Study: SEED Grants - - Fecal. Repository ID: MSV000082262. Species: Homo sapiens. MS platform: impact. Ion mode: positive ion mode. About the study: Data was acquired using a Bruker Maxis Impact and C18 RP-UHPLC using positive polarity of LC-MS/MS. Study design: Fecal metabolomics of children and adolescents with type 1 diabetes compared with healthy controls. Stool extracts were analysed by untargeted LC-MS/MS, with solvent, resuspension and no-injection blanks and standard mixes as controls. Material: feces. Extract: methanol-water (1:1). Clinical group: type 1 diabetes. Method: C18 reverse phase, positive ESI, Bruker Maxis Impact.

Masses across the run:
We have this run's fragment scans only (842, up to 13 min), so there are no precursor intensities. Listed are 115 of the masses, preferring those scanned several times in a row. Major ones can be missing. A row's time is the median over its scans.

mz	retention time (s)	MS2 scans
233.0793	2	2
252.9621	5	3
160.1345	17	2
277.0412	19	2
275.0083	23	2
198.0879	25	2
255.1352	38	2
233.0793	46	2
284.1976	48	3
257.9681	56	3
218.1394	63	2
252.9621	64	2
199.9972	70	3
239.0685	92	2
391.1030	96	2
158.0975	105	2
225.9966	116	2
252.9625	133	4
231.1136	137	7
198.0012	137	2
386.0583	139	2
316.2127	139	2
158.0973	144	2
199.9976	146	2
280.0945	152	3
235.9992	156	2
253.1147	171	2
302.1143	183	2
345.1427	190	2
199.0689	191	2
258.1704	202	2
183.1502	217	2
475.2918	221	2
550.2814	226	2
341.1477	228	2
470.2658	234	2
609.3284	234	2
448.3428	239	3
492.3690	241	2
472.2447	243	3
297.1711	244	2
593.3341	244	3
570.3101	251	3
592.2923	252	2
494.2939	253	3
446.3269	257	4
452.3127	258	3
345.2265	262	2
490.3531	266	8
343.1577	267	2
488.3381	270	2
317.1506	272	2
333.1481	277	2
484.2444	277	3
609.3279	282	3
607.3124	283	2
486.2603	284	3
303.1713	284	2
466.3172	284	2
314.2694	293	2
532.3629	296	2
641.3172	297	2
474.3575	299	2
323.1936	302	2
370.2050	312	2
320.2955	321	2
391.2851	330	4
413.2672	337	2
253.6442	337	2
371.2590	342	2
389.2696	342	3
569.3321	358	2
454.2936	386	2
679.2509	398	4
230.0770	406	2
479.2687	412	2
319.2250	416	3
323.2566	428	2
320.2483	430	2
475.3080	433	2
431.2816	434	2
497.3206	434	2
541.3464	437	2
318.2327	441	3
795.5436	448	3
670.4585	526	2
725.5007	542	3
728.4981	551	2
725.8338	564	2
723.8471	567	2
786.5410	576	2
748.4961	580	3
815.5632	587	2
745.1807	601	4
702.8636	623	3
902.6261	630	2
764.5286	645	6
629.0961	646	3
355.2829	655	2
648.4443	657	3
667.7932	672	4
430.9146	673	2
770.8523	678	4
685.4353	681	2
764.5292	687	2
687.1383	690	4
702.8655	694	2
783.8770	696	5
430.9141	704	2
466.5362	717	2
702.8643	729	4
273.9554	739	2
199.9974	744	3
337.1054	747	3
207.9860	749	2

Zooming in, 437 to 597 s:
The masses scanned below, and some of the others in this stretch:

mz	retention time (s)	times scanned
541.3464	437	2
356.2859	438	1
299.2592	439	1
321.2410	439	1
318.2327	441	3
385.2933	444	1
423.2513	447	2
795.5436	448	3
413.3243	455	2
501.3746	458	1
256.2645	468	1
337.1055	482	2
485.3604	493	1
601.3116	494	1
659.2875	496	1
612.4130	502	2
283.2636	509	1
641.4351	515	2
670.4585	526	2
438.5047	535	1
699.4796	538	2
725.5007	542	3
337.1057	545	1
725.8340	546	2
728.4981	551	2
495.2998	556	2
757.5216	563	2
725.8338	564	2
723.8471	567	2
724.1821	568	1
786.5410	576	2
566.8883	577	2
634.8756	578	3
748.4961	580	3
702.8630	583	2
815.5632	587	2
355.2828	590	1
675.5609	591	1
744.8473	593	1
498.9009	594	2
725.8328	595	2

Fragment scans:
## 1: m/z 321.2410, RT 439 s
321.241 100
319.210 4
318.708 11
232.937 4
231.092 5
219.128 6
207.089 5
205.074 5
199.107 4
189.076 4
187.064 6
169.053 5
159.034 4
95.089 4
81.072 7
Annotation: Ion formula C18H34NaO3+; adduct and structure open. Another ion of the same compound would help confirm this.

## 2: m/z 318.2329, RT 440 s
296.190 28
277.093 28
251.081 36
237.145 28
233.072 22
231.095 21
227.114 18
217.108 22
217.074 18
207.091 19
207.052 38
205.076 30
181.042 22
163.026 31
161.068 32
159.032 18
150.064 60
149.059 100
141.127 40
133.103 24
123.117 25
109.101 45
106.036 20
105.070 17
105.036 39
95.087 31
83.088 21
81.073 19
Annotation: Low-mass fragments fit 123.117 C9H15+, 105.070 C8H9+, 95.087 C7H11+.

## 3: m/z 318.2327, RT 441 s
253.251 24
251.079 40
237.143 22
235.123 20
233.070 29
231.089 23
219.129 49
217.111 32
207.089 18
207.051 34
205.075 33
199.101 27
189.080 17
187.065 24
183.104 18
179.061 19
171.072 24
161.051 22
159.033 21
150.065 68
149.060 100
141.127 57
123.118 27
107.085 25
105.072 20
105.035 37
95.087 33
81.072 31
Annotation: Low-mass fragments fit 123.118 C9H15+, 95.087 C7H11+.

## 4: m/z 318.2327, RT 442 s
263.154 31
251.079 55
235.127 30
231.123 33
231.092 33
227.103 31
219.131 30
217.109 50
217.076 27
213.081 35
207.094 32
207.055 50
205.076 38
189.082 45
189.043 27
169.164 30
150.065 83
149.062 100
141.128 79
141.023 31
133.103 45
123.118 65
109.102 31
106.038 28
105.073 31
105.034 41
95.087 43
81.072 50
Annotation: Low-mass fragments fit 123.118 C9H15+, 109.102 C8H13+, 95.087 C7H11+.

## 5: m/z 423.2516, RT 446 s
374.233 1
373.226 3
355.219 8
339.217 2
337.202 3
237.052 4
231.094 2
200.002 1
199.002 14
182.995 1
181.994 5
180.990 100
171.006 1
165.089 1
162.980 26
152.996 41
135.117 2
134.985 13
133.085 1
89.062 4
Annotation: [M+H]+ of C20H39O7P; best candidate, uncertain: dibutyl 2-dibutoxyphosphorylbutanedioate, CCCCOC(=O)CC(C(=O)OCCCC)P(=O)(OCCCC)OCCCC. Class: Organic phosphonic acids and derivatives.
Ranked candidates for C20H39O7P [M+H]+: dibutyl 2-dibutoxyphosphorylbutanedioate, CCCCOC(=O)CC(C(=O)OCCCC)P(=O)(OCCCC)OCCCC 0.63; none of these 0.37
Fragment ions: 134.985: C3H4O4P+; 152.996: C3H6O5P+; 162.980: C4H4O5P+; 180.990: C4H6O6P+; 199.002: C4H8O7P+

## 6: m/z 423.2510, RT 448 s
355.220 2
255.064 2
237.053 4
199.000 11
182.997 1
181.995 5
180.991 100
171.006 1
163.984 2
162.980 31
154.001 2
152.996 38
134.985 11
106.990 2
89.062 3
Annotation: [M+H]+ of C20H39O7P; best candidate, uncertain: dibutyl 2-dibutoxyphosphorylbutanedioate, CCCCOC(=O)CC(C(=O)OCCCC)P(=O)(OCCCC)OCCCC. Class: Organic phosphonic acids and derivatives.
Ranked candidates for C20H39O7P [M+H]+: dibutyl 2-dibutoxyphosphorylbutanedioate, CCCCOC(=O)CC(C(=O)OCCCC)P(=O)(OCCCC)OCCCC 0.64; none of these 0.36
Fragment ions: 134.985: C3H4O4P+; 152.996: C3H6O5P+; 162.980: C4H4O5P+; 180.991: C4H6O6P+; 199.000: C4H8O7P+

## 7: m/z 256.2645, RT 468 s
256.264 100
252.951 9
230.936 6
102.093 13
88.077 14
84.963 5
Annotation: Likely formula C16H33NO ([M+H]+, ion C16H34NO+).
Ranked candidates for C16H33NO [M+H]+: Palmitamide, CCCCCCCCCCCCCCCC(N)=O 0.32; N-tetradecylacetamide, CCCCCCCCCCCCCCNC(C)=O 0.11; N-(12-methyltridecyl)acetamide, CC(=O)NCCCCCCCCCCCC(C)C 0.07; none of these 0.50
Fragment ions: 88.077: C4H10NO+; 102.093: C5H12NO+; 256.264: C16H34NO+ (precursor)

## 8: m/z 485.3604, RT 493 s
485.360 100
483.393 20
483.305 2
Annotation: Ion formula C29H50NaO4+; adduct and structure open. Another ion of the same compound would help confirm this.

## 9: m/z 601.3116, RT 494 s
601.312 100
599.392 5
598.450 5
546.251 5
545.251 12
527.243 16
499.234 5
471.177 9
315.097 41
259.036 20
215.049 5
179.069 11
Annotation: Tentative composition C28H51NaO10P+.
Fragment ions: 179.069: C8H12NaO3+; 259.036: C8H13NaO6P+; 471.177: C20H33NaO9P+; 527.243: C24H41NaO9P+ loss of C4H10O; 545.251: C24H43NaO10P+ loss of C4H8; 601.312: C28H51NaO10P+ (precursor)

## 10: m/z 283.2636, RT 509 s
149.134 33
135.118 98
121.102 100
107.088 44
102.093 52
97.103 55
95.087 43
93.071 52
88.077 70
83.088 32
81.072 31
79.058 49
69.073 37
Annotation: Tentative composition C18H35O2+. This spectrum alone may not be enough to confirm it. Some main peaks are unassigned, so the spectrum may be mixed.

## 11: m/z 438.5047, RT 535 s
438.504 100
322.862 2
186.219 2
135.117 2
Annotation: Tentative composition C30H64N+.

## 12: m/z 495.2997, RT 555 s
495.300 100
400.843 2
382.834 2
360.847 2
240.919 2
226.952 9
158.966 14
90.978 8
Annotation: Ion formula C29H45NaO3P+; adduct and structure open. Another ion of the same compound would help confirm this.

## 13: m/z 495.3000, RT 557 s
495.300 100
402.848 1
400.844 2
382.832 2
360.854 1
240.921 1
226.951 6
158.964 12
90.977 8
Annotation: Ion formula C29H45NaO3P+; adduct and structure open. Another ion of the same compound would help confirm this.

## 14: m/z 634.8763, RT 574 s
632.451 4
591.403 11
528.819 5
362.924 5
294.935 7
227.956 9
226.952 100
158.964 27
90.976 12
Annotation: Likely salt cluster ion.

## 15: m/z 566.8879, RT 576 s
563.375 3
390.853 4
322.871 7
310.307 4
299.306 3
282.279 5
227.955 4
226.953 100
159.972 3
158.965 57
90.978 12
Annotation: Likely salt cluster ion.

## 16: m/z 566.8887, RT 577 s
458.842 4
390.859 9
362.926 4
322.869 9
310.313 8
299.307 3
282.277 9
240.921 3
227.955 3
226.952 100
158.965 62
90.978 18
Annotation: Likely salt cluster ion.

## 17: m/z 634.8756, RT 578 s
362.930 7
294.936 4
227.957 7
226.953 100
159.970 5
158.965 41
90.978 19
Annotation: Likely salt cluster ion.

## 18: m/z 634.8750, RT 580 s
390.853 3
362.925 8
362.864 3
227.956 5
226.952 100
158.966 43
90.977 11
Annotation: Likely salt cluster ion.

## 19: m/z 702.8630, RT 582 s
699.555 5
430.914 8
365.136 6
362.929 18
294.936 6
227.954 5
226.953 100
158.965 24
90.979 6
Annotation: Likely salt cluster ion. This scan alone may not settle the call.

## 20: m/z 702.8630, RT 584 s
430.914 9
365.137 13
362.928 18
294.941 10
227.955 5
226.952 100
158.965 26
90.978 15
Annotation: Likely salt cluster ion. This scan alone may not settle the call.

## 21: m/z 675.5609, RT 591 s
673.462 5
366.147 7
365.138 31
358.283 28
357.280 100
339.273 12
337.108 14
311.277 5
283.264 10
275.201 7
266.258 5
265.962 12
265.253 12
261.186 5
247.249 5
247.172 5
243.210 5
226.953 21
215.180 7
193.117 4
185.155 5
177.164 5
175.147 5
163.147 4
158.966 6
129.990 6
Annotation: Likely formula C42H74O6 ([M+H]+, ion C42H75O6+). Class: Steroids and steroid derivatives. This scan alone may not settle the call.
Ranked candidates for C42H74O6 [M+H]+: CCCCCCC(O)CCCCCCCCCCC(=O)OC1CCC2(C)C(CCC3C2CC(O)C2(C)C(C(C)CCC(=O)O)CCC32)C1 (in silico) 0.07; CCCCCCC(O)CCCCCCCCCCC(=O)OC1CCC2(C)C(C1)CC(O)C1C2CCC2(C)C(C(C)CCC(=O)O)CCC12 (in silico) 0.05; none of these 0.88
Fragment ions: 177.164: C13H21+; 185.155: C11H21O2+; 215.180: C16H23+; 247.172: C16H23O2+; 261.186: C17H25O2+; 265.253: C18H33O+; 275.201: C18H27O2+; 283.264: C18H35O2+; 311.277: C23H35+; 357.280: C24H37O2+

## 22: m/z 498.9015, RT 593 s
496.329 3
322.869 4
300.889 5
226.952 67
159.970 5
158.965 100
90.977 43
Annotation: Likely salt cluster ion.

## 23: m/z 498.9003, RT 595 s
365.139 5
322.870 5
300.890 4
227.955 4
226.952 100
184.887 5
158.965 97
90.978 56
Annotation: Likely salt cluster ion.

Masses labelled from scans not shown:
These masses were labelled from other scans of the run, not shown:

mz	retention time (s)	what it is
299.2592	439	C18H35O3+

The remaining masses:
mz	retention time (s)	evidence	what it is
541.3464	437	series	likely a PEG-type polymer or detergent, in a series 44.026 Da apart in neutral mass
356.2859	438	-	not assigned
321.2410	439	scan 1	probably C18H34NaO3+
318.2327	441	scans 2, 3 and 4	not assigned
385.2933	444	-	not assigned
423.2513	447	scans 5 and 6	tentatively dibutyl 2-dibutoxyphosphorylbutanedioate, C20H39O7P [M+H]+, usually a lab contaminant
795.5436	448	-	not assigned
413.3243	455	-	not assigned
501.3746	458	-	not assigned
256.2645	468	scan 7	probably C16H33NO [M+H]+
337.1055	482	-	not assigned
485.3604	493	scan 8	probably C29H50NaO4+
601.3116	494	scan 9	tentatively C28H51NaO10P+
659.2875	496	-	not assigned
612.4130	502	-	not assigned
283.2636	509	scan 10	tentatively C18H35O2+ (the spectrum may be mixed)
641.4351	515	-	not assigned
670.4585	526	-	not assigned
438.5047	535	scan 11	tentatively C30H64N+
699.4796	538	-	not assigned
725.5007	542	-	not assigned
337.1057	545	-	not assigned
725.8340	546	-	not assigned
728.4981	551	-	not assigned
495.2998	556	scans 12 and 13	probably C29H45NaO3P+
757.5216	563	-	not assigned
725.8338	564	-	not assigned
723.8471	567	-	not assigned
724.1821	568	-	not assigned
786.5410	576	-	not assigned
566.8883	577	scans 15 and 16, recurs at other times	probably a salt cluster ion (perhaps background, or a peak's tail)
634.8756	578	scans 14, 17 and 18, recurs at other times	probably a salt cluster ion (perhaps background, or a peak's tail)
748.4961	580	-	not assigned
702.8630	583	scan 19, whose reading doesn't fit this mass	not assigned
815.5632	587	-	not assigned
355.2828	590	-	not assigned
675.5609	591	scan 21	probably C42H74O6 [M+H]+
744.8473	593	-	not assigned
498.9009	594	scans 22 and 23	probably a salt cluster ion
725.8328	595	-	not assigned